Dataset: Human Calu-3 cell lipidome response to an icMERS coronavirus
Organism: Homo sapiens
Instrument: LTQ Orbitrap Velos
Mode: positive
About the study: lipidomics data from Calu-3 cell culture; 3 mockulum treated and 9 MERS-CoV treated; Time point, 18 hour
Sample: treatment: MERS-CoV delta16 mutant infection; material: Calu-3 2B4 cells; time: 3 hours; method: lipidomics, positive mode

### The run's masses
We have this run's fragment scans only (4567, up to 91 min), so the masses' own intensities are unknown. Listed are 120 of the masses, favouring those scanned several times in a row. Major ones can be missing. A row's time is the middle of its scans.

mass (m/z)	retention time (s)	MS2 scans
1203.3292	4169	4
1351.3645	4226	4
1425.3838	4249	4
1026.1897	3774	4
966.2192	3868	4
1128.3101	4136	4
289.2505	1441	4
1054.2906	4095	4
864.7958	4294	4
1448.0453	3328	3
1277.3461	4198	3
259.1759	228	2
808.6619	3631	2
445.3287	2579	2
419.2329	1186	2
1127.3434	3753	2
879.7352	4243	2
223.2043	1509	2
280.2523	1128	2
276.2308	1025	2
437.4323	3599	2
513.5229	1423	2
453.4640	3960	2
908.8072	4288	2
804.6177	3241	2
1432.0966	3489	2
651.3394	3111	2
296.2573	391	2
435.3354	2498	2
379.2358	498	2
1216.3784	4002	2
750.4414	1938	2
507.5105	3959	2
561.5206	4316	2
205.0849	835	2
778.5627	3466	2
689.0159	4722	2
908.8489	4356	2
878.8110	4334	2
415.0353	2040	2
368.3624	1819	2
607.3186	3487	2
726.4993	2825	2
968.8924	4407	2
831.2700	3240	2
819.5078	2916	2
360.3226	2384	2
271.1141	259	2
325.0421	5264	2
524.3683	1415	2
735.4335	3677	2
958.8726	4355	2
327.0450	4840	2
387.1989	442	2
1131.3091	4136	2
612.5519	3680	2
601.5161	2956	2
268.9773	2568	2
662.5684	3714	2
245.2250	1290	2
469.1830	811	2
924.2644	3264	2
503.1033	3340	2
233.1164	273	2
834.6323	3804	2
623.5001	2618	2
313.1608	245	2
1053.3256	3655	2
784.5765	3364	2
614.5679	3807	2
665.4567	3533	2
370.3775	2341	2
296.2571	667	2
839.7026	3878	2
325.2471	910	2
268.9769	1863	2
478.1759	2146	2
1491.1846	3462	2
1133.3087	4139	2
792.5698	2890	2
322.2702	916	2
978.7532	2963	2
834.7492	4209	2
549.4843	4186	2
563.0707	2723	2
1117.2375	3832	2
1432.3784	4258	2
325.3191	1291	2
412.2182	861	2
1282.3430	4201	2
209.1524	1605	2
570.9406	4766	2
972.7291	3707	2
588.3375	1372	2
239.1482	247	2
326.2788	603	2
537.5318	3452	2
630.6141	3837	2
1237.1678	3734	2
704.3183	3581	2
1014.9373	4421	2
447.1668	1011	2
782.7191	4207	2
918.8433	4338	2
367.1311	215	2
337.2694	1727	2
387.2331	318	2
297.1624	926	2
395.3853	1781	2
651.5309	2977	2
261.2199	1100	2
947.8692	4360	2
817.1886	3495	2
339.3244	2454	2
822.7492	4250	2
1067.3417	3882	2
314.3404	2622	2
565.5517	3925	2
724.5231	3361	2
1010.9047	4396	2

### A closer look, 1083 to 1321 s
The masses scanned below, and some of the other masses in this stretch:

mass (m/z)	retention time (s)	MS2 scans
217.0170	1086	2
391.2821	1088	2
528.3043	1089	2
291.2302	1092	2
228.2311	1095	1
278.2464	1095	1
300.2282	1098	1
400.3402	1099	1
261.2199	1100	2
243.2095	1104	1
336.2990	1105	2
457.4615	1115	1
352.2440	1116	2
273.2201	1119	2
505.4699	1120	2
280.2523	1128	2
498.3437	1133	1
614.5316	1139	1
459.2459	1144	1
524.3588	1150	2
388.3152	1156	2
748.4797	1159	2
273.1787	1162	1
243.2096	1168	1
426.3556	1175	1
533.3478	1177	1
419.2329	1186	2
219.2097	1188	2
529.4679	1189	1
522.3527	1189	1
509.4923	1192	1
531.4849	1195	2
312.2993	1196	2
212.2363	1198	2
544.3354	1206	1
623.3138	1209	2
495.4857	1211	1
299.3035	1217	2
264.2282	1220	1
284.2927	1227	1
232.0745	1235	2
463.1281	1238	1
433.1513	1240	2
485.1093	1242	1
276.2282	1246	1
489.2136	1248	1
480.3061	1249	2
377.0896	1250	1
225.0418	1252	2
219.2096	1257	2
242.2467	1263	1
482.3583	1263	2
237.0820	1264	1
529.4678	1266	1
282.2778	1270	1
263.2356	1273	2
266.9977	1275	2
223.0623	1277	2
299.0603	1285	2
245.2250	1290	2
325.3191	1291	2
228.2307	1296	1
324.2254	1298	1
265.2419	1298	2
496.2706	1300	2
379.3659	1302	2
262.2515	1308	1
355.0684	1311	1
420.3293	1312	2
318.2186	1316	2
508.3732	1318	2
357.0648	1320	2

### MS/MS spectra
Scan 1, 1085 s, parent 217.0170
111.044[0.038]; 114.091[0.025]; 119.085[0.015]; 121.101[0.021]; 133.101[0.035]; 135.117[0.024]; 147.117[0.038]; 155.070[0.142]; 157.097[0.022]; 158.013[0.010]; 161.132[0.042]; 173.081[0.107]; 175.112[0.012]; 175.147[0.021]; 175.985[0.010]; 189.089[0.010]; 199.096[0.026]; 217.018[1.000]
Low-mass fragments fit 111.044 C6H7O2+.

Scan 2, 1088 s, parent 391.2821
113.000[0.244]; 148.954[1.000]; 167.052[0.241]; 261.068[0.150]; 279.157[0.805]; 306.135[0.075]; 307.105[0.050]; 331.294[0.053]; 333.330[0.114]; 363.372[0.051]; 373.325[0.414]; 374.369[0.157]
Ion formula probably C24H39O4+. Some main peaks are unassigned, so the spectrum may be mixed.

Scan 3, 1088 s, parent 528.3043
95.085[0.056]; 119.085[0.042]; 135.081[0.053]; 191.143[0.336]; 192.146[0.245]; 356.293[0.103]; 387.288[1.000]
lysophosphatidylethanolamine; LPE 22:5; C27H46NO7P; [M+H]+.
Peak assignments:
387.288 C25H39O3+
356.293 C24H38NO+
191.143 C13H19O+
135.081 C9H11O+
119.085 C9H11+
95.085 C7H11+

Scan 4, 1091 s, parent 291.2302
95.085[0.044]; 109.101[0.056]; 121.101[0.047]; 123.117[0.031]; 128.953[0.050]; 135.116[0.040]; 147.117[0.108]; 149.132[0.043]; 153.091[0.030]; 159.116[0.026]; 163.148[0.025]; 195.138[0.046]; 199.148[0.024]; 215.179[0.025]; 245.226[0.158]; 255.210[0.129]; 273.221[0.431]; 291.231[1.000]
C19H31O2+; most likely C19H30O2 as [M+H]+. No structure assigned.
Peak assignments:
291.231 precursor
273.221 C19H29O+
255.210 C19H27+
245.226 C18H29+
215.179 C16H23+
195.138 C12H19O2+
163.148 C12H19+
159.116 C12H15+
153.091 C9H13O2+
149.132 C11H17+
147.117 C11H15+
135.116 C10H15+
123.117 C9H15+
121.101 C9H13+
109.101 C8H13+
95.085 C7H11+

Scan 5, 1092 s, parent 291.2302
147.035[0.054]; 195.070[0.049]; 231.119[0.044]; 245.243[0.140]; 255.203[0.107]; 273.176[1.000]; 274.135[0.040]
Composition C19H31O2+; not identified further. This scan alone may not settle the call. Some main peaks are unassigned, so the spectrum may be mixed.

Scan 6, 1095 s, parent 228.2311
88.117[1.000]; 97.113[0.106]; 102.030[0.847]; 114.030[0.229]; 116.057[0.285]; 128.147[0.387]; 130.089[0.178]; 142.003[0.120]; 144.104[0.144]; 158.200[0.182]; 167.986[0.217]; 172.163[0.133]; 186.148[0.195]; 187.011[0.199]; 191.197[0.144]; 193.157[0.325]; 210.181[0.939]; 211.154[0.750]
Ion formula probably C14H30NO+. Some main peaks are unassigned, so the spectrum may be mixed.

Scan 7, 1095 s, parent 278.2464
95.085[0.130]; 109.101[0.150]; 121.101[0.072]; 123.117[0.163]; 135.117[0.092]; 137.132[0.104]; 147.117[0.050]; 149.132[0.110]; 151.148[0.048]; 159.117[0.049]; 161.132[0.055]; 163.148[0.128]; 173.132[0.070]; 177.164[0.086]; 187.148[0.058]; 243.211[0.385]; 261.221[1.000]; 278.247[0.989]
Composition C18H32NO+; not identified further.
Peak assignments:
278.247 precursor
261.221 C18H29O+
243.211 C18H27+
177.164 C13H21+
163.148 C12H19+
161.132 C12H17+
151.148 C11H19+
149.132 C11H17+
147.117 C11H15+
137.132 C10H17+
135.117 C10H15+
123.117 C9H15+
121.101 C9H13+
109.101 C8H13+
95.085 C7H11+

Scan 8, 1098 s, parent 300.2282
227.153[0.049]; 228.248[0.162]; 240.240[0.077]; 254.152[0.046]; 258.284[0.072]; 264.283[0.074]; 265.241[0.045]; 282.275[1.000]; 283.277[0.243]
Composition C18H31NNaO+; not identified further. This ion alone may not settle the call. Some main peaks are unassigned, so the spectrum may be mixed.

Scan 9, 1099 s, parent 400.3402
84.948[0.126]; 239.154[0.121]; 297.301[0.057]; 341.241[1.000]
Ion formula probably C23H46NO4+. This scan alone may not settle the call. Some main peaks are unassigned, so the spectrum may be mixed.

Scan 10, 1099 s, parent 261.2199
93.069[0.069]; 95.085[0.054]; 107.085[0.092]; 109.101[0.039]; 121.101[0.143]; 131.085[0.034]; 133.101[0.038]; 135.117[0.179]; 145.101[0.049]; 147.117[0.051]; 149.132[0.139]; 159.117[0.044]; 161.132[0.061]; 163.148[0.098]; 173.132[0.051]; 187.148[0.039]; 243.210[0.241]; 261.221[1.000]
Composition C18H29O+; not identified further. Class: Fatty Acyls.
Peak assignments:
261.221 precursor
243.210 C18H27+
187.148 C14H19+
173.132 C13H17+
163.148 C12H19+
161.132 C12H17+
159.117 C12H15+
149.132 C11H17+
147.117 C11H15+
145.101 C11H13+
135.117 C10H15+
133.101 C10H13+
131.085 C10H11+
121.101 C9H13+
109.101 C8H13+
107.085 C8H11+
95.085 C7H11+
93.069 C7H9+

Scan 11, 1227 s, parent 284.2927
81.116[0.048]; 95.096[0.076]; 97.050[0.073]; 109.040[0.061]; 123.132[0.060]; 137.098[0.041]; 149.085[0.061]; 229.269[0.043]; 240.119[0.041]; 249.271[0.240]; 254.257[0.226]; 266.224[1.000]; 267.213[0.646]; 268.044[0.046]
Ion formula probably C18H38NO+. Some main peaks are unassigned, so the spectrum may be mixed.

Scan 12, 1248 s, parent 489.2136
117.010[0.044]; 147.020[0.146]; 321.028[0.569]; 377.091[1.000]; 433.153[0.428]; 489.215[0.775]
Formula candidates: C23H39O7P2+ 0.37; C28H35NaO4P+ 0.10. Neutral losses: C4H8 to 433.153.

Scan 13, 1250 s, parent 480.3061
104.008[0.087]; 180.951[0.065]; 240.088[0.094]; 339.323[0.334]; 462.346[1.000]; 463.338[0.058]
Composition C23H47NO7P+; not identified further. This scan alone may not settle the call. Some main peaks are unassigned, so the spectrum may be mixed.

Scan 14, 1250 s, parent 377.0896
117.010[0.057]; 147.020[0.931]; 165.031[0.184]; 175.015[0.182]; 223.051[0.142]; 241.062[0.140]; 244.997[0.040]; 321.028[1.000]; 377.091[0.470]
Reads as metal adduct ion.

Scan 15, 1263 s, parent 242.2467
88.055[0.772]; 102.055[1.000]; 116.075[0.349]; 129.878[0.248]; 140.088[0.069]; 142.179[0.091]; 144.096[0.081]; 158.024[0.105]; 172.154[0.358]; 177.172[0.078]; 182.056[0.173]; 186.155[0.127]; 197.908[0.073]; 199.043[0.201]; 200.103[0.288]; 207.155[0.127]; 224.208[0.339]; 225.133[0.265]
Unknown.

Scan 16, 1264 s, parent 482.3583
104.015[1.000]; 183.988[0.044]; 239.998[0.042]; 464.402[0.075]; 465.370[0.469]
Composition C24H53NO6P+; not identified further. This scan alone may not settle the call. Some main peaks are unassigned, so the spectrum may be mixed.

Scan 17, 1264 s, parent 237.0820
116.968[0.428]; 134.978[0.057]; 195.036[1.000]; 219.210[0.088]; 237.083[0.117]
Reads as inorganic or metal-containing ion.

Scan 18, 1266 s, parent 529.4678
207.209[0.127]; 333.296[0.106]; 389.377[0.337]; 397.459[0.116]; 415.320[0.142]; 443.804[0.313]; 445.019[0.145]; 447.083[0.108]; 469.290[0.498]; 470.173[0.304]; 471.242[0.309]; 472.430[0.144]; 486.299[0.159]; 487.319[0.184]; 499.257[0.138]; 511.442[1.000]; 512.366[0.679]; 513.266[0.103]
Ion formula probably C32H62N2NaO2+. This ion alone may not settle the call. Some main peaks are unassigned, so the spectrum may be mixed.

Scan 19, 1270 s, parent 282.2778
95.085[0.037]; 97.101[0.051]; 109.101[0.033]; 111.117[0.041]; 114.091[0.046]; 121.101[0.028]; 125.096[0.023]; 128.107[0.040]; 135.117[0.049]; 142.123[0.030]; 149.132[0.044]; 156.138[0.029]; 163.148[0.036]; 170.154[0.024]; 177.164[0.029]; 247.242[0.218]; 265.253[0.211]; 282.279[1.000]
Tentatively the lipid FA 18:1 amide (C18H35NO, [M+H]+).
Peak assignments:
282.279 precursor
265.253 C18H33O+
247.242 C18H31+
170.154 C10H20NO+
156.138 C9H18NO+
149.132 C11H17+
142.123 C8H16NO+
135.117 C10H15+
128.107 C7H14NO+
125.096 C8H13O+
121.101 C9H13+
114.091 C6H12NO+
111.117 C8H15+
109.101 C8H13+
97.101 C7H13+
95.085 C7H11+

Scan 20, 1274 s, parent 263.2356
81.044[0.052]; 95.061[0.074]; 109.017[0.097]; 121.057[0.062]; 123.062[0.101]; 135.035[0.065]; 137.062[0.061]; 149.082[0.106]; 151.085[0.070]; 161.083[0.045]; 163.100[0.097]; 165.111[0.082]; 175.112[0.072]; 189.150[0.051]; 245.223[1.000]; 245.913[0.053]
Composition C18H31O+; not identified further. This scan alone may not settle the call.

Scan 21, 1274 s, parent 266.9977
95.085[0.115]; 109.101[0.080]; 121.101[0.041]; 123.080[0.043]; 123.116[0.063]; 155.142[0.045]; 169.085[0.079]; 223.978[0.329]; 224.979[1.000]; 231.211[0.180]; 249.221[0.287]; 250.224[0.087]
Not annotated.

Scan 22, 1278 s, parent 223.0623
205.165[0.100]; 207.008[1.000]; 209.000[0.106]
Reads as siloxane background ion. This scan alone may not settle the call.

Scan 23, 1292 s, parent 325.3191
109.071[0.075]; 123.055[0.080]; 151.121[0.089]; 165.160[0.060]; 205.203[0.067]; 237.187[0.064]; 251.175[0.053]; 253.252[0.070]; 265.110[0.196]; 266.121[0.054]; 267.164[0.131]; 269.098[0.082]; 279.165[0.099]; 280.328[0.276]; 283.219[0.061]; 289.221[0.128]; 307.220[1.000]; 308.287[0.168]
Ion formula probably C20H41N2O+. This scan alone may not settle the call. Some main peaks are unassigned, so the spectrum may be mixed.

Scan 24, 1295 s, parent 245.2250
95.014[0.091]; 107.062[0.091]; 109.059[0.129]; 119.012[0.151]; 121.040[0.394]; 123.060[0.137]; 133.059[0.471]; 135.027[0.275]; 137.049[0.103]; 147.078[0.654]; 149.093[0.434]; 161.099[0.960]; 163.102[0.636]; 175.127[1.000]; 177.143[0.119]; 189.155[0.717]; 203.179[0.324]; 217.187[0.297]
Composition C18H29+; not identified further. Possibly formed in the source. Some main peaks are unassigned, so the spectrum may be mixed.

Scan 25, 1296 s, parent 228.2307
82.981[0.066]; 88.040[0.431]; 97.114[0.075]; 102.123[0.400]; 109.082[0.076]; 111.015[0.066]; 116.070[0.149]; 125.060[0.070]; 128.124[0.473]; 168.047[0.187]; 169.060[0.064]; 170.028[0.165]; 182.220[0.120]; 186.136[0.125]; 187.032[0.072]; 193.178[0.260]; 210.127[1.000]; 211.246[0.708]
Ion formula probably C14H30NO+. This scan alone may not settle the call. Some main peaks are unassigned, so the spectrum may be mixed.

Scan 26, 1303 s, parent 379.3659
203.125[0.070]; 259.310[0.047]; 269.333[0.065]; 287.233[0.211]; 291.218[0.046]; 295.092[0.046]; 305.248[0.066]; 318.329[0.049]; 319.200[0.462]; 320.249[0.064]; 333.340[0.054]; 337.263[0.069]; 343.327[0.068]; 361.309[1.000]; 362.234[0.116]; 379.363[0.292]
Ion formula probably C24H47N2O+. This scan alone may not settle the call. Some main peaks are unassigned, so the spectrum may be mixed.

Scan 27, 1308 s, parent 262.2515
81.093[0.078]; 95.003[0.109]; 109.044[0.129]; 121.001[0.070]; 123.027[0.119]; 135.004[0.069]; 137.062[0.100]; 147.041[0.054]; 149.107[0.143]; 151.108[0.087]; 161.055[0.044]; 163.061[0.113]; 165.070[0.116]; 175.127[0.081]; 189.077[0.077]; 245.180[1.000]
Composition C18H32N+; not identified further. This scan alone may not settle the call. Some main peaks are unassigned, so the spectrum may be mixed.

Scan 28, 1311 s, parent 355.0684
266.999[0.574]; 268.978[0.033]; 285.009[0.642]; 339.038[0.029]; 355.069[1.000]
Reads as siloxane background ion.

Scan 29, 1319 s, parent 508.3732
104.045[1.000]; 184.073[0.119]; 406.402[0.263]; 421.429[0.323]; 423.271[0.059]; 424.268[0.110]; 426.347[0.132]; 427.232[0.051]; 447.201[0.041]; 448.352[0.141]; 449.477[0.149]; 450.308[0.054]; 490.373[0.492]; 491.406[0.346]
Ion formula probably C26H55NO6P+. This scan alone may not settle the call. Some main peaks are unassigned, so the spectrum may be mixed.

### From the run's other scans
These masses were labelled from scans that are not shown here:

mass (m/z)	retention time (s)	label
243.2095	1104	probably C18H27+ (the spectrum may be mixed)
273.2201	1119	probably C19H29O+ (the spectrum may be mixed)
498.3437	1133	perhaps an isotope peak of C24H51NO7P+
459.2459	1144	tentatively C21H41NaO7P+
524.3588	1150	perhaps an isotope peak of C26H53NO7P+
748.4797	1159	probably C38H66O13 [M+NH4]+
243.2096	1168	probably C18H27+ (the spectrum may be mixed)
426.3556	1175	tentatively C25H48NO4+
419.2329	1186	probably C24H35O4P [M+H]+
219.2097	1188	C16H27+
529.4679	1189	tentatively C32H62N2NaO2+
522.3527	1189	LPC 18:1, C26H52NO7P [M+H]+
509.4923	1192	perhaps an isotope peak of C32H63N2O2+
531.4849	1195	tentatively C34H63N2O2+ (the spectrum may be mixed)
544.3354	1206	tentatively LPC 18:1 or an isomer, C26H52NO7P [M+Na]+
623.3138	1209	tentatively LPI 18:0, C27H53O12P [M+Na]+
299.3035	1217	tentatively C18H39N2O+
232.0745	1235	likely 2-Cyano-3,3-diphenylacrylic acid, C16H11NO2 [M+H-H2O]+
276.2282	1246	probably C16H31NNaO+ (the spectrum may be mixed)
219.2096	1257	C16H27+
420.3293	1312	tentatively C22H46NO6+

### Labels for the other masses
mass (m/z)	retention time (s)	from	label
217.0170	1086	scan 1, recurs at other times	no label (perhaps background, or a peak's tail)
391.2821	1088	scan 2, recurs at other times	tentatively C24H39O4+ (the spectrum may be mixed) (perhaps background, or a peak's tail)
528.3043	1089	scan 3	LPE 22:5, C27H46NO7P [M+H]+
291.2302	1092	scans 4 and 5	probably C19H30O2 [M+H]+
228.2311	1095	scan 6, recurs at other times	tentatively C14H30NO+ (the spectrum may be mixed) (perhaps background, or a peak's tail)
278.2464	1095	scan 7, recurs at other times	C18H32NO+ (perhaps background, or a peak's tail)
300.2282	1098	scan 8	probably C18H31NNaO+ (the spectrum may be mixed)
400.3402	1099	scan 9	tentatively C23H46NO4+ (the spectrum may be mixed)
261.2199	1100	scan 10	C18H29O+
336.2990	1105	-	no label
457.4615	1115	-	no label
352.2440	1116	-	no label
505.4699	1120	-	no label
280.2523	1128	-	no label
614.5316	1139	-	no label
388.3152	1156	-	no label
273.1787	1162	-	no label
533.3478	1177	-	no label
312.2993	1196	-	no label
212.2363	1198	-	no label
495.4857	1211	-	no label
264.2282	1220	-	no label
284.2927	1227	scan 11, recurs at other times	tentatively C18H38NO+ (the spectrum may be mixed) (perhaps background, or a peak's tail)
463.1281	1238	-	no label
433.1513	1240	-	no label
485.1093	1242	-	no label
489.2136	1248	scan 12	no label
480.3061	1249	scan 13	probably C23H47NO7P+ (the spectrum may be mixed)
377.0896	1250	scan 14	probably a metal adduct ion
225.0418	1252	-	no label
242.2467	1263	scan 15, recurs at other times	no label (perhaps background, or a peak's tail)
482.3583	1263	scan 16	probably C24H53NO6P+ (the spectrum may be mixed)
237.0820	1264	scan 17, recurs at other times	probably an inorganic or metal-containing ion (perhaps background, or a peak's tail)
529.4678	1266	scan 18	tentatively C32H62N2NaO2+ (the spectrum may be mixed)
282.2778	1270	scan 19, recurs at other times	tentatively FA 18:1 amide, C18H35NO [M+H]+, usually a lab contaminant (perhaps background, or a peak's tail)
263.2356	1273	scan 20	probably C18H31O+
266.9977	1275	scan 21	no label
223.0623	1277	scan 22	probably a siloxane background ion
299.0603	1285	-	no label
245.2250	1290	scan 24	probably C18H29+ (the spectrum may be mixed)
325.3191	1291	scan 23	tentatively C20H41N2O+ (the spectrum may be mixed)
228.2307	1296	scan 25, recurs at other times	tentatively C14H30NO+ (the spectrum may be mixed) (perhaps background, or a peak's tail)
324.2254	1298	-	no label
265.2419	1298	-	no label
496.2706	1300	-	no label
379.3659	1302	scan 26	tentatively C24H47N2O+ (the spectrum may be mixed)
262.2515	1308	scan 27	probably C18H32N+ (the spectrum may be mixed)
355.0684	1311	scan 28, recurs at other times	probably a siloxane background ion (perhaps background, or a peak's tail)
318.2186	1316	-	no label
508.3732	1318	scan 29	tentatively C26H55NO6P+ (the spectrum may be mixed)
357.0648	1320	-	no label